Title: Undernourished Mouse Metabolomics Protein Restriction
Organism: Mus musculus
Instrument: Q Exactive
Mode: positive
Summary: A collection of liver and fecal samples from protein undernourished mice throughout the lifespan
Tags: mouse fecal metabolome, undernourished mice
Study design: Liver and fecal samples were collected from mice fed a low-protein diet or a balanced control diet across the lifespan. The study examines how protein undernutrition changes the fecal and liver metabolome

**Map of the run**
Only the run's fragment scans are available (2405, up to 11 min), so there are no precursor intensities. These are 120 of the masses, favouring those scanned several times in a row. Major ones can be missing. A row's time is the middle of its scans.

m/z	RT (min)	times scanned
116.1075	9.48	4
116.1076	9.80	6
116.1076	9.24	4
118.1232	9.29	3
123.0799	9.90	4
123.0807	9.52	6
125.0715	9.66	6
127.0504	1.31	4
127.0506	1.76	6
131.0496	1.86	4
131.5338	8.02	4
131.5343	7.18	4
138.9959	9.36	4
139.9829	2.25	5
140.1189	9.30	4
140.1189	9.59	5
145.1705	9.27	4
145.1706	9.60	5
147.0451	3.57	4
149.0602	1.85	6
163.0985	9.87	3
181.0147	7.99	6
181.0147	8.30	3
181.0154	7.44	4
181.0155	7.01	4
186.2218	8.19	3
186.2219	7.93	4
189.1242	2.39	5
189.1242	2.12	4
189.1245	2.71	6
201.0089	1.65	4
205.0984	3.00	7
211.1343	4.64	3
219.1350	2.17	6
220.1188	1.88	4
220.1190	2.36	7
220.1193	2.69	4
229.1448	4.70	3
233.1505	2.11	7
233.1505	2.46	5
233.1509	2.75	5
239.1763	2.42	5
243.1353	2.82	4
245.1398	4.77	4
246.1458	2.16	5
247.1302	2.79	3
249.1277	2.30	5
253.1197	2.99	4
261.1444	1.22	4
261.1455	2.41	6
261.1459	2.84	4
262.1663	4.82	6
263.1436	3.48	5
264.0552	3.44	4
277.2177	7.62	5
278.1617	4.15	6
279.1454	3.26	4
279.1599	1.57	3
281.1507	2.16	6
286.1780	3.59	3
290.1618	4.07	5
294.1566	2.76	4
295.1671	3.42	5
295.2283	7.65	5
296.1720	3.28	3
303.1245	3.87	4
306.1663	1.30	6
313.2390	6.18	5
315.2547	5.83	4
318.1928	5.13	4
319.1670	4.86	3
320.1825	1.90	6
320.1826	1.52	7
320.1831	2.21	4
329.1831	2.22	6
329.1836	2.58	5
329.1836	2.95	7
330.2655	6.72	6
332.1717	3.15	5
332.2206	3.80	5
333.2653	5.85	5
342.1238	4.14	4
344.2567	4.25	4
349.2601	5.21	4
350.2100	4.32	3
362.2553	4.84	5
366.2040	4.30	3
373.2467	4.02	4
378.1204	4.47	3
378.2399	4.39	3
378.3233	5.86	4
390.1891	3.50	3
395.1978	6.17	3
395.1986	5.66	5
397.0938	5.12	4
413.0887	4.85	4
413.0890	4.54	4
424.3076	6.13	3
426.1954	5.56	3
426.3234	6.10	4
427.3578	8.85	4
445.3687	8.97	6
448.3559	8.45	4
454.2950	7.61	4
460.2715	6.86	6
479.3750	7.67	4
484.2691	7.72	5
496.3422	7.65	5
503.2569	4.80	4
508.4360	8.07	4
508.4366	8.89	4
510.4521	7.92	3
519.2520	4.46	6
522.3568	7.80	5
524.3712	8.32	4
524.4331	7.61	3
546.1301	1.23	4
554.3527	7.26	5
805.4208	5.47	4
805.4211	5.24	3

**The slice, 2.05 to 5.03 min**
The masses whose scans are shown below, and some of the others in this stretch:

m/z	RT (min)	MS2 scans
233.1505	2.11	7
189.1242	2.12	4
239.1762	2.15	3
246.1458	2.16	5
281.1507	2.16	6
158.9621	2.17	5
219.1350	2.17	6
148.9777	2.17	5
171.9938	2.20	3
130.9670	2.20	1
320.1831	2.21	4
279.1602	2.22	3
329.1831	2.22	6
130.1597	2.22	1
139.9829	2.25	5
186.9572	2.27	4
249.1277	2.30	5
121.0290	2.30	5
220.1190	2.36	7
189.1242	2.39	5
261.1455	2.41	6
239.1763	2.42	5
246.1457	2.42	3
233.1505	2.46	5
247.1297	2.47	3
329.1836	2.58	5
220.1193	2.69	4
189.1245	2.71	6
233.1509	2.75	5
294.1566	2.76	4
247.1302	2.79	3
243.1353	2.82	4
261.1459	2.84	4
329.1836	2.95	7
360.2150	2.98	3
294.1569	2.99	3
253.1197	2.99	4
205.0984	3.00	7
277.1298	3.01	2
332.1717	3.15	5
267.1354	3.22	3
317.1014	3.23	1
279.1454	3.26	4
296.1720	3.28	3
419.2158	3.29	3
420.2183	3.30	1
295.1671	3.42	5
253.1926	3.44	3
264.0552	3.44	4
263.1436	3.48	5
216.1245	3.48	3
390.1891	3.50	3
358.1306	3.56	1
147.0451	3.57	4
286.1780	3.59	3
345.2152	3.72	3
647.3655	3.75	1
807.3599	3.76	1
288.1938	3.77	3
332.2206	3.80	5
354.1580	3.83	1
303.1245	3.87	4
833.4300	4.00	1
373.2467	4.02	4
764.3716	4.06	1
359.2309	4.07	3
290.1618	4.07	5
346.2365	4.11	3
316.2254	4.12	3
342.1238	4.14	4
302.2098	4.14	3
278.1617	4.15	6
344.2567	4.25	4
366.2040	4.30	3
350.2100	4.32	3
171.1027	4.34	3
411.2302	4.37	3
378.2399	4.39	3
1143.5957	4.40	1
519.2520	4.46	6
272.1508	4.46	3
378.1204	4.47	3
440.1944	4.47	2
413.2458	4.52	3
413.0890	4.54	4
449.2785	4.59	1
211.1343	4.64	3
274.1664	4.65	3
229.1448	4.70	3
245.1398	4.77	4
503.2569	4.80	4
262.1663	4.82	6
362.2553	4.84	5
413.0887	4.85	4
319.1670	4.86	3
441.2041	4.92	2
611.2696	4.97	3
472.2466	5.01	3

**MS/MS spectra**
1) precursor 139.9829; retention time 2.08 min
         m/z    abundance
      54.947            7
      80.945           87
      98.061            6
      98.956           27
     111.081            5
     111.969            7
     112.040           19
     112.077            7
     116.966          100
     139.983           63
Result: Likely inorganic or metal-containing ion.

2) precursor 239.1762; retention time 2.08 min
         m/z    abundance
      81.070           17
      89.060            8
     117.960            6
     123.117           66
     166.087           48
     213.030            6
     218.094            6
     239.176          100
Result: [M+H]+ of C13H22N2O2; best candidate, uncertain: 1-(2,2,6,6-tetramethylpiperidin-4-yl)pyrrolidine-2,5-dione, CC1(C)CC(N2C(=O)CCC2=O)CC(C)(C)N1.
Annotated peaks:
239.176: C13H23N2O2+ precursor
166.087: C9H12NO2+ (loss of C4H11N)
123.117: C9H15+
81.070: C6H9+
Candidates for C13H22N2O2 [M+H]+, with the chance of each:
1-(2,2,6,6-tetramethylpiperidin-4-yl)pyrrolidine-2,5-dione, CC1(C)CC(N2C(=O)CCC2=O)CC(C)(C)N1, p=51%
something else, p=49%

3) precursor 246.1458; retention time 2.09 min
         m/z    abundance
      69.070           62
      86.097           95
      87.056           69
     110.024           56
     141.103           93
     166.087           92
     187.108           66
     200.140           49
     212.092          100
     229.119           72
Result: Ion C10H20N3O4+, likely [M+H]+ of C10H19N3O4; structure open.
Annotated peaks:
229.119: C10H17N2O4+ (loss of NH3)
200.140: C9H18N3O2+ (loss of CH2O2)
187.108: C8H15N2O3+ (loss of C2H5NO)
166.087: C9H12NO2+
141.103: C7H13N2O+
110.024: C5H4NO2+
87.056: C3H7N2O+
86.097: C5H12N+
69.070: C5H9+
Candidates for C10H19N3O4 [M+H]+, with the chance of each:
Asparaginyl-Isoleucine, CCC(C)C(NC(=O)C(N)CC(N)=O)C(=O)O, p=18%
Asn-Leu, CC(C)CC(NC(=O)C(N)CC(N)=O)C(=O)O, p=4%
something else, p=78%

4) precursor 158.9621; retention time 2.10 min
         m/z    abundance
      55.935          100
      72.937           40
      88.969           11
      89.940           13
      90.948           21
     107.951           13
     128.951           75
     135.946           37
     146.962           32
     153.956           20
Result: Likely salt cluster ion.

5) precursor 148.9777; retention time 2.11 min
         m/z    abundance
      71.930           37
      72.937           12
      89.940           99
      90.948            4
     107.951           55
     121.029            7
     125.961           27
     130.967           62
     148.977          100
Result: Likely inorganic or metal-containing ion.

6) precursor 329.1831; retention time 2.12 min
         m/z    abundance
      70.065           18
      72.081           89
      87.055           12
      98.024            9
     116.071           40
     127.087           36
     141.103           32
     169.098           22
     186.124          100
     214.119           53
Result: [M+H]+ of C14H24N4O5; a weak lead is Asn-Val-Pro, CC(C)C(NC(=O)C(N)CC(N)=O)C(=O)N1CCCC1C(=O)O or something close to it. Likely class: Carboxylic acids and derivatives.
Annotated peaks:
214.119: C9H16N3O3+
186.124: C8H16N3O2+
169.098: C8H13N2O2+
141.103: C7H13N2O+
127.087: C6H11N2O+
116.071: C5H10NO2+
98.024: C4H4NO2+
87.055: C3H7N2O+
72.081: C4H10N+
70.065: C4H8N+

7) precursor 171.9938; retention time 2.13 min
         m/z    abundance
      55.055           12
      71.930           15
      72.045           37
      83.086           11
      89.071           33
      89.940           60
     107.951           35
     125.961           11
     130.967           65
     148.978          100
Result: Likely inorganic or metal-containing ion.

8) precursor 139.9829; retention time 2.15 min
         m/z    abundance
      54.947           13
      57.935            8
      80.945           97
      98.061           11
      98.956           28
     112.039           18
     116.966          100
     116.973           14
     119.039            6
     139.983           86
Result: Likely inorganic or metal-containing ion.

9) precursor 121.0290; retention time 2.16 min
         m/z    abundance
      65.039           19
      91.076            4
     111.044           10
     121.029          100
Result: Ion C7H5O2+, likely [M+H]+ of C7H4O2; structure open.
Annotated peaks:
121.029: C7H5O2+ precursor
65.039: C5H5+ (loss of C2O2)
Candidates for C7H4O2 [M+H]+, with the chance of each:
cyclopenta[b]furan-2-one, O=C1C=C2C=CC=C2O1, p=11%
3,7-dioxatricyclo[4.3.0.02,4]nona-1,5,8-triene, C1=c2occc2=C2OC12, p=6%
something else, p=83%

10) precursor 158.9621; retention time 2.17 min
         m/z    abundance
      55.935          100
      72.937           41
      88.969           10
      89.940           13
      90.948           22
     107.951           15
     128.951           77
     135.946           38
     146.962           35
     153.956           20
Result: Likely salt cluster ion.

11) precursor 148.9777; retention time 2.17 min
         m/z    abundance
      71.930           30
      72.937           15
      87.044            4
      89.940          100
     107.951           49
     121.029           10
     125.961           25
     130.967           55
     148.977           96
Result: Likely inorganic or metal-containing ion.

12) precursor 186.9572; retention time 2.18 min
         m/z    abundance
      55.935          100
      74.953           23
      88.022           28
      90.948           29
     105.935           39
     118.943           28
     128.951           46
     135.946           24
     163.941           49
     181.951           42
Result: Likely inorganic or metal-containing ion.

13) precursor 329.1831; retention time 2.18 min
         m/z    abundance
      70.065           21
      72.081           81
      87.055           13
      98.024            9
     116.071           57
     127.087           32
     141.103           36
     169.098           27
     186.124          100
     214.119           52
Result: [M+H]+ of C14H24N4O5; a weak lead is Asn-Val-Pro, CC(C)C(NC(=O)C(N)CC(N)=O)C(=O)N1CCCC1C(=O)O or something close to it.
Annotated peaks:
214.119: C9H16N3O3+
186.124: C8H16N3O2+
169.098: C8H13N2O2+
141.103: C7H13N2O+
127.087: C6H11N2O+
116.071: C5H10NO2+
98.024: C4H4NO2+
87.055: C3H7N2O+
72.081: C4H10N+
70.065: C4H8N+

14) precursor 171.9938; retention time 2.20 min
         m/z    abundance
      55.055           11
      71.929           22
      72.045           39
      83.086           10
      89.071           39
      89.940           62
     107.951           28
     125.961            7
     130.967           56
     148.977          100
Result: Likely inorganic or metal-containing ion.

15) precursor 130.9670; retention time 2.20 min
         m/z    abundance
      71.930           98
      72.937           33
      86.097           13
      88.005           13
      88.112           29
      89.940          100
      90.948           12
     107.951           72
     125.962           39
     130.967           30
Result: Likely inorganic or metal-containing ion.

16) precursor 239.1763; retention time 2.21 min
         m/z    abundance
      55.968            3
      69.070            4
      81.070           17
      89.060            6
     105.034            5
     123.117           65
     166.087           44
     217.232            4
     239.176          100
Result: [M+H]+ of C13H22N2O2; best candidate, uncertain: 1-(2,2,6,6-tetramethylpiperidin-4-yl)pyrrolidine-2,5-dione, CC1(C)CC(N2C(=O)CCC2=O)CC(C)(C)N1.
Annotated peaks:
239.176: C13H23N2O2+ precursor
166.087: C9H12NO2+ (loss of C4H11N)
123.117: C9H15+
105.034: C7H5O+
81.070: C6H9+
69.070: C5H9+
Candidates for C13H22N2O2 [M+H]+, with the chance of each:
1-(2,2,6,6-tetramethylpiperidin-4-yl)pyrrolidine-2,5-dione, CC1(C)CC(N2C(=O)CCC2=O)CC(C)(C)N1, p=51%
something else, p=49%

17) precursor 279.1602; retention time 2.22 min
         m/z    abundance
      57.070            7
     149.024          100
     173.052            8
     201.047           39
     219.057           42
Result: [M+H]+ of C16H22O4; a weak lead is Dibutyl phthalate, CCCCOC(=O)c1ccccc1C(=O)OCCCC or something close to it. Likely class: Benzene and substituted derivatives. This scan alone may not settle the call.
Annotated peaks:
149.024: C8H5O3+
57.070: C4H9+

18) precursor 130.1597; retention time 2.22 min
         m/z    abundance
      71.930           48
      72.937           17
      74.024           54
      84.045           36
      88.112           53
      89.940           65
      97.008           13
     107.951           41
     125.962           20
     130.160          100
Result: Composition C8H20N+; not identified further. Some main peaks are unassigned, so the spectrum may be mixed.

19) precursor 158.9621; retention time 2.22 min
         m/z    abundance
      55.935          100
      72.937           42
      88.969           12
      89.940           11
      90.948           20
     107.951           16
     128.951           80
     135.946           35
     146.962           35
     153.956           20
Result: Likely salt cluster ion.

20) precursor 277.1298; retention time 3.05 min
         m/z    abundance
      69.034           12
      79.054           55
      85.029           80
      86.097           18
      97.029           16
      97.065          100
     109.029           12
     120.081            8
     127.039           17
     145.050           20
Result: Mass differences fit C6H12O6 to 97.065. By mass alone: 120.081 C8H10N+, 97.065 C6H9O+, 97.029 C5H5O2+, 86.097 C5H12N+, 85.029 C4H5O2+, 79.054 C6H7+, 69.034 C4H5O+. Often a marker: 86.097 (leucine or isoleucine immonium); isomers are possible.

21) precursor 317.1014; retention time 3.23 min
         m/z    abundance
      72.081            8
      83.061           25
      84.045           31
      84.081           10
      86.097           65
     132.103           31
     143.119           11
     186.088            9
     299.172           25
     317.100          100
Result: By mass alone: 143.119 C7H15N2O+, 132.103 C6H14NO2+, 86.097 C5H12N+, 84.081 C5H10N+, 84.045 C4H6NO+, 83.061 C4H7N2+, 72.081 C4H10N+. Often a marker: 86.097 (leucine or isoleucine immonium), 84.081 (lysine or pipecolate immonium), 84.045 (glutamate or glutamine fragment); isomers are possible.

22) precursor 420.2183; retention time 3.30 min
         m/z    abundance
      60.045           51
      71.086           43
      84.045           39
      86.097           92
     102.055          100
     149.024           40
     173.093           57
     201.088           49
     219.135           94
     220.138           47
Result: Tentative composition C17H31N4O8+. What was isolated is the M+1 isotope of that ion.

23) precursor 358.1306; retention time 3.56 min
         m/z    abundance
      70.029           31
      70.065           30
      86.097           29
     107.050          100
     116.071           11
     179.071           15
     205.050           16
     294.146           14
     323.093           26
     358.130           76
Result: Ranked ion formulas (unconfirmed): C19H20NO6+, score 0.84; C14H25NNaO6S+, score 0.11. If C19H20NO6+: fragments: 323.093 C19H15O5+, 205.050 C11H9O4+, 179.071 C10H11O3+, 116.071 C5H10NO2+, 107.050 C7H7O+, 86.097 C5H12N+, 70.065 C4H8N+, 70.029 C3H4NO+. Mass differences fit H2O + NH3 to 323.093.

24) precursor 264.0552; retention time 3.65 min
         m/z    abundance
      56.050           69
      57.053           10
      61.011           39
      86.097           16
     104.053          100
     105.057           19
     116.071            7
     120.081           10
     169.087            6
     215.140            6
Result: Ranked ion formulas (unconfirmed): C9H14NO6S+, score 0.75. The first would be C9H13NO6S as [M+H]+. If C9H14NO6S+: fragment formulas: 169.087 C9H13O3+, 120.081 C8H10N+, 116.071 C5H10NO2+, 104.053 C4H10NS+, 86.097 C5H12N+, 61.011 C2H5S+, 56.050 C3H6N+.

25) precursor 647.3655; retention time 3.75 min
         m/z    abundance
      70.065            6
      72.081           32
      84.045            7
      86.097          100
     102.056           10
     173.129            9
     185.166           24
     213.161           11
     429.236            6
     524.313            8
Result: Ion C28H51N6O11+, likely [M+H]+ of C28H50N6O11; structure open.
Annotated peaks:
213.161: C11H21N2O2+
185.166: C10H21N2O+
173.129: C8H17N2O2+
102.056: C4H8NO2+
86.097: C5H12N+
84.045: C4H6NO+
72.081: C4H10N+
70.065: C4H8N+

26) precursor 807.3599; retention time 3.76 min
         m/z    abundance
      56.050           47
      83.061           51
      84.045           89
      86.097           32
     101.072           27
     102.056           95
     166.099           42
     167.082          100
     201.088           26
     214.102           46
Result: Ion C32H55N8O14S+, likely [M+H]+ of C32H54N8O14S; structure open.
Annotated peaks:
214.102: C9H16N3OS+
166.099: C8H12N3O+
102.056: C4H8NO2+
101.072: C4H9N2O+
86.097: C5H12N+
84.045: C4H6NO+
83.061: C4H7N2+
56.050: C3H6N+

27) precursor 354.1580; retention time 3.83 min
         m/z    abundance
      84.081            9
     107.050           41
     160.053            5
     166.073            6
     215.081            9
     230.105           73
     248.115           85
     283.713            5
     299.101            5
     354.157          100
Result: By mass alone: 107.050 C7H7O+, 84.081 C5H10N+.

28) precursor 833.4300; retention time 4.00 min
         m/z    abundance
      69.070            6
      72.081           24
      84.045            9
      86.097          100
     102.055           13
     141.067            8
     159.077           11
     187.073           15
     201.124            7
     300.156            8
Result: By mass alone: 159.077 C6H11N2O3+, 141.067 C6H9N2O2+, 102.055 C4H8NO2+, 86.097 C5H12N+, 84.045 C4H6NO+, 72.081 C4H10N+, 69.070 C5H9+. Often a marker: 86.097 (leucine or isoleucine immonium); isomers are possible.

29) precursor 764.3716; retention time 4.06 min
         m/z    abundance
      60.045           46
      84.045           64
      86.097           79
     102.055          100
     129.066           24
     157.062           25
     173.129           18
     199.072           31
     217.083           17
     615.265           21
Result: Ion C31H54N7O15+, likely [M+H]+ of C31H53N7O15; structure open.
Annotated peaks:
199.072: C8H11N2O4+
173.129: C8H17N2O2+
157.062: C6H9N2O3+
129.066: C5H9N2O2+
102.055: C4H8NO2+
86.097: C5H12N+
84.045: C4H6NO+
60.045: C2H6NO+

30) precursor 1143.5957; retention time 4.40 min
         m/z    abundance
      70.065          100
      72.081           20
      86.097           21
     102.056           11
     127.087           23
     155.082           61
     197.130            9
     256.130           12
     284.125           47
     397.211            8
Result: By mass alone: 155.082 C7H11N2O2+, 127.087 C6H11N2O+, 102.056 C4H8NO2+, 86.097 C5H12N+, 72.081 C4H10N+, 70.065 C4H8N+. Often a marker: 86.097 (leucine or isoleucine immonium), 70.065 (proline immonium); isomers are possible.

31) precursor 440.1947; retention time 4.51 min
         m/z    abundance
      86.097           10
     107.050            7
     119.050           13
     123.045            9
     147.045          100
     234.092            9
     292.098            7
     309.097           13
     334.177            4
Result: Tentative composition C21H30NO9+.
Annotated peaks:
309.097: C15H17O7+
292.098: C18H14NO3+
234.092: C16H12NO+
147.045: C9H7O2+
123.045: C7H7O2+
119.050: C8H7O+
107.050: C7H7O+

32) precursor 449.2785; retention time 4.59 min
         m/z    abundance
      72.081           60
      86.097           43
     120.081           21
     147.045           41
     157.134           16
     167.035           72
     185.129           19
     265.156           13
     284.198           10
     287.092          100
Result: Ion C23H37N4O5+, likely [M+H]+ of C23H36N4O5; structure open. This scan alone may not settle the call.
Annotated peaks:
284.198: C14H26N3O3+
265.156: C14H21N2O3+
185.129: C9H17N2O2+
167.035: C8H7O4+
157.134: C8H17N2O+
147.045: C9H7O2+
120.081: C8H10N+
86.097: C5H12N+
72.081: C4H10N+

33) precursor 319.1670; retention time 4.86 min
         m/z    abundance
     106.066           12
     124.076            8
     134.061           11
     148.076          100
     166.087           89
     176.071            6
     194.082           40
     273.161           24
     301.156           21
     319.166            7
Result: Ion C17H23N2O4+, likely [M+H]+ of C17H22N2O4; structure open.
Annotated peaks:
319.166: C17H23N2O4+ precursor
301.156: C17H21N2O3+ (loss of H2O)
273.161: C16H21N2O2+ (loss of CH2O2)
194.082: C10H12NO3+
176.071: C10H10NO2+
166.087: C9H12NO2+
148.076: C9H10NO+
134.061: C8H8NO+
124.076: C7H10NO+
106.066: C7H8N+

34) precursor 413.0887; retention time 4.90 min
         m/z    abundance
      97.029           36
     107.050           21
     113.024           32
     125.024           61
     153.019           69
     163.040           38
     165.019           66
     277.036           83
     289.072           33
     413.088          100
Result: Composition C21H17O9+; not identified further.
Annotated peaks:
413.088: C21H17O9+ precursor
289.072: C15H13O6+
277.036: C13H9O7+
165.019: C8H5O4+
163.040: C9H7O3+
153.019: C7H5O4+
125.024: C6H5O3+
113.024: C5H5O3+
107.050: C7H7O+
97.029: C5H5O2+

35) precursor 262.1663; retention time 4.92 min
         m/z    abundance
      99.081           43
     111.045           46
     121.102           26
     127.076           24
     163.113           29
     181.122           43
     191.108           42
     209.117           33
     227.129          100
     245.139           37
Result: Composition C12H24NO5+; not identified further.
Annotated peaks:
245.139: C12H21O5+ (loss of NH3)
227.129: C12H19O4+ (loss of H2O + NH3)
209.117: C12H17O3+ (loss of 2 H2O + NH3)
191.108: C12H15O2+
181.122: C11H17O2+
163.113: C11H15O+
127.076: C7H11O2+
121.102: C9H13+
111.045: C6H7O2+
99.081: C6H11O+

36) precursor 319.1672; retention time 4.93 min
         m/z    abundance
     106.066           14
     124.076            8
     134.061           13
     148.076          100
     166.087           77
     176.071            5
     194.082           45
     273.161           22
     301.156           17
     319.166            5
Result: Ion C17H23N2O4+, likely [M+H]+ of C17H22N2O4; structure open.
Annotated peaks:
319.166: C17H23N2O4+ precursor
301.156: C17H21N2O3+ (loss of H2O)
273.161: C16H21N2O2+ (loss of CH2O2)
194.082: C10H12NO3+
176.071: C10H10NO2+
166.087: C9H12NO2+
148.076: C9H10NO+
134.061: C8H8NO+
124.076: C7H10NO+
106.066: C7H8N+

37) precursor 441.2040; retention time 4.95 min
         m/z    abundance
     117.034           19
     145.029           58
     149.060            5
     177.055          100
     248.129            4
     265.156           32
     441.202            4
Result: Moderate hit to Diferuloyl putrescine, COc1cc(C=CC(=O)NCCCCNC(=O)C=Cc2ccc(O)c(OC)c2)ccc1O; C24H28N2O6 as [M+H]+. The formula is firmer than the structure.
Annotated peaks:
441.202: C24H29N2O6+ precursor
265.156: C14H21N2O3+
248.129: C14H18NO3+
177.055: C10H9O3+
149.060: C9H9O2+
145.029: C9H5O2+
117.034: C8H5O+

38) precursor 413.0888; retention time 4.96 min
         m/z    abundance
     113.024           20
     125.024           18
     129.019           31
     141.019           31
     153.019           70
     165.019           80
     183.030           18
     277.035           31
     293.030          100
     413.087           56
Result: Tentative composition C21H17O9+.
Annotated peaks:
413.087: C21H17O9+ precursor
293.030: C13H9O8+
277.035: C13H9O7+
183.030: C8H7O5+
165.019: C8H5O4+
153.019: C7H5O4+
141.019: C6H5O4+
129.019: C5H5O4+
125.024: C6H5O3+
113.024: C5H5O3+

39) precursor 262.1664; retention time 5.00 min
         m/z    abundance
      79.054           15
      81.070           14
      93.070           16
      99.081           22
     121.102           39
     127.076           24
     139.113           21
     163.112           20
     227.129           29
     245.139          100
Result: Composition C12H24NO5+; not identified further.
Annotated peaks:
245.139: C12H21O5+ (loss of NH3)
227.129: C12H19O4+ (loss of H2O + NH3)
163.112: C11H15O+
139.113: C9H15O+
127.076: C7H11O2+
121.102: C9H13+
99.081: C6H11O+
93.070: C7H9+
81.070: C6H9+
79.054: C6H7+

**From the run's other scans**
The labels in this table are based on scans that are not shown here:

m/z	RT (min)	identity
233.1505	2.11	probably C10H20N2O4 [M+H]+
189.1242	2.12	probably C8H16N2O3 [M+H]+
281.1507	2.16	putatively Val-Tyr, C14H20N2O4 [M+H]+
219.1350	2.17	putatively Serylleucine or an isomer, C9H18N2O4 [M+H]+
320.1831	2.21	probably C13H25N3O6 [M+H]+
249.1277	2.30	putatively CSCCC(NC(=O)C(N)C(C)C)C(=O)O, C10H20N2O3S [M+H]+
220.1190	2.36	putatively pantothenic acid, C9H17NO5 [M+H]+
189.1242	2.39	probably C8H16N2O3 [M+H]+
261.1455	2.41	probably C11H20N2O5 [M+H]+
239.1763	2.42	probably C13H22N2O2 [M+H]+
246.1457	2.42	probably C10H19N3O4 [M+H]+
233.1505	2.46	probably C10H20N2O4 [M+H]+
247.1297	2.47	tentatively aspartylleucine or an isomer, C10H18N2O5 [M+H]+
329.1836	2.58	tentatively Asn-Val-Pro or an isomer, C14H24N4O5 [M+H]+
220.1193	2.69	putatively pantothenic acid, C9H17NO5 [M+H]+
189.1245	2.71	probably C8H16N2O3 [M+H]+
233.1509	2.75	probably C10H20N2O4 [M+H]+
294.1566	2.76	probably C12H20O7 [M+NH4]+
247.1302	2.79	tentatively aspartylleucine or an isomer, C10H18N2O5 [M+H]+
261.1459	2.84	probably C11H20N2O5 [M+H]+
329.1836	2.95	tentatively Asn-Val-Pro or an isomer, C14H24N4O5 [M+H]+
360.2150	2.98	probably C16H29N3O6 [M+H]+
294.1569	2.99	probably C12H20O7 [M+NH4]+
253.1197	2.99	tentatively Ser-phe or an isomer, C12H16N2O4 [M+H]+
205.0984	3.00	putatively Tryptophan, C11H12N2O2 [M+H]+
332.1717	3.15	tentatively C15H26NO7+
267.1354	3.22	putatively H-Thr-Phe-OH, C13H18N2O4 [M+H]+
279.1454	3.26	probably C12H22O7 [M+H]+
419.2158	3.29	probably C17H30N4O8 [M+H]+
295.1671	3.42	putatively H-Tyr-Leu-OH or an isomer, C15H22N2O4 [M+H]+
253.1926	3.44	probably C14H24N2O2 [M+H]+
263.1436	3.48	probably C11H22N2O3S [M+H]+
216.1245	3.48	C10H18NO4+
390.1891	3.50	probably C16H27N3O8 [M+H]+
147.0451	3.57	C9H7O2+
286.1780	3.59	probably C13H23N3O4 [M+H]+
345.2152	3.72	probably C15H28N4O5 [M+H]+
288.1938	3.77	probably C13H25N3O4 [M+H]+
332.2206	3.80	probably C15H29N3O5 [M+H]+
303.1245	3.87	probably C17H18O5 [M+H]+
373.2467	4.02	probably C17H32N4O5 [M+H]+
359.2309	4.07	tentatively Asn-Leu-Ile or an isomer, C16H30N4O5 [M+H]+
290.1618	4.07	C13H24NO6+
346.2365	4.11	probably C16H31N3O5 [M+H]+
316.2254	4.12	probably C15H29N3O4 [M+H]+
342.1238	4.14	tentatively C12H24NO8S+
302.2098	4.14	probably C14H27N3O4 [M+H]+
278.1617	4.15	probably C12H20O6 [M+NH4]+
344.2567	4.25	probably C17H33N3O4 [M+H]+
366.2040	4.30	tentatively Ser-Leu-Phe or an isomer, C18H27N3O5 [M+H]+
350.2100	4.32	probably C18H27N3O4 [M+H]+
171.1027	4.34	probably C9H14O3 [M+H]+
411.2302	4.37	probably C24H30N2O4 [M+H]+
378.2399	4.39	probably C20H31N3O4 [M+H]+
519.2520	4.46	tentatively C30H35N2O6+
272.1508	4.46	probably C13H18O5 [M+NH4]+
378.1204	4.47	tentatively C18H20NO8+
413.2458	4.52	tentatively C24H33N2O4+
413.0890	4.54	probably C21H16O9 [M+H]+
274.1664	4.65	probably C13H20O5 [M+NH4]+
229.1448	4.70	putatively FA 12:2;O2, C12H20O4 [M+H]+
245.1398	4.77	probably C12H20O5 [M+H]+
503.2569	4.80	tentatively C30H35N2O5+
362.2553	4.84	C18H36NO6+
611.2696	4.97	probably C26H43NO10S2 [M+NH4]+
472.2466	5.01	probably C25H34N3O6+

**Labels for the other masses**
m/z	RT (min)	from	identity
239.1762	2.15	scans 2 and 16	tentatively 1-(2,2,6,6-tetramethylpiperidin-4-yl)pyrrolidine-2,5-dione, C13H22N2O2 [M+H]+, usually a lab contaminant
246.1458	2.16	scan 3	probably C10H19N3O4 [M+H]+
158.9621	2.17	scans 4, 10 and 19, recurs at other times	probably a salt cluster ion (perhaps background, or a peak's tail)
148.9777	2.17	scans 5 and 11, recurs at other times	probably an inorganic or metal-containing ion (perhaps background, or a peak's tail)
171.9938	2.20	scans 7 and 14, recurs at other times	probably an inorganic or metal-containing ion (perhaps background, or a peak's tail)
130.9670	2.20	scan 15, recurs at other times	probably an inorganic or metal-containing ion (perhaps background, or a peak's tail)
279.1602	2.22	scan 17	tentatively Dibutyl phthalate or an isomer, C16H22O4 [M+H]+, usually a lab contaminant
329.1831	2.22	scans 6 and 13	tentatively Asn-Val-Pro or an isomer, C14H24N4O5 [M+H]+
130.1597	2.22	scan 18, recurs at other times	probably C8H20N+ (the spectrum may be mixed) (perhaps background, or a peak's tail)
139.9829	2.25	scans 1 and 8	probably an inorganic or metal-containing ion
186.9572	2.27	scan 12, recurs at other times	probably an inorganic or metal-containing ion (perhaps background, or a peak's tail)
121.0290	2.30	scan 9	probably C7H4O2 [M+H]+
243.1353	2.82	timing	probably [M+H-H2O]+ of the molecule that gives 261.1459 (C11H20N2O5)
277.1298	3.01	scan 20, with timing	probably [M+H]+ of the molecule that gives 294.1569 (C12H20O7)
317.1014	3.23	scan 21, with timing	probably [M+K]+ of the molecule that gives 279.1454 (C12H22O7)
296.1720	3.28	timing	probably [M+NH4]+ of the molecule that gives 279.1454 (C12H22O7)
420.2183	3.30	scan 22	perhaps an isotope peak of C17H31N4O8+
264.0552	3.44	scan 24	unassigned
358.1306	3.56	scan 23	unassigned
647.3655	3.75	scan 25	probably C28H50N6O11 [M+H]+
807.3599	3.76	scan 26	probably C32H54N8O14S [M+H]+
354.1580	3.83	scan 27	unassigned
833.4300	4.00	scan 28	unassigned
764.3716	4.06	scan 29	probably C31H53N7O15 [M+H]+
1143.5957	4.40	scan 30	unassigned
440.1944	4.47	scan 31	tentatively C21H30NO9+
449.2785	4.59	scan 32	probably C23H36N4O5 [M+H]+
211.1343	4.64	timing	probably [M+H-H2O]+ of the molecule that gives 229.1448 (putatively FA 12:2;O2)
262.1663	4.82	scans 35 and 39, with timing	probably [M+NH4]+ of the molecule that gives 245.1398 (C12H20O5)
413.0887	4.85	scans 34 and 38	C21H17O9+
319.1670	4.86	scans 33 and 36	probably C17H22N2O4 [M+H]+
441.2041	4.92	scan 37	tentatively Diferuloyl putrescine or an isomer, C24H28N2O6 [M+H]+

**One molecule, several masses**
- At 2.84 min, 2 masses probably come from one molecule, C11H20N2O5: 261.1459 [M+H]+ and 243.1353 [M+H-H2O]+.
- At 2.99 min, 2 masses probably come from one molecule, C12H20O7: 294.1569 [M+NH4]+ and 277.1298 [M+H]+.
- At 3.26 min, 3 masses probably come from one molecule, C12H22O7: 279.1454 [M+H]+, 296.1720 [M+NH4]+ and 317.1014 [M+K]+.
- At 4.70 min, 2 masses probably come from one molecule, putatively FA 12:2;O2 (C12H20O4): 229.1448 [M+H]+ and 211.1343 [M+H-H2O]+.
- At 4.77 min, 2 masses probably come from one molecule, C12H20O5: 245.1398 [M+H]+ and 262.1663 [M+NH4]+.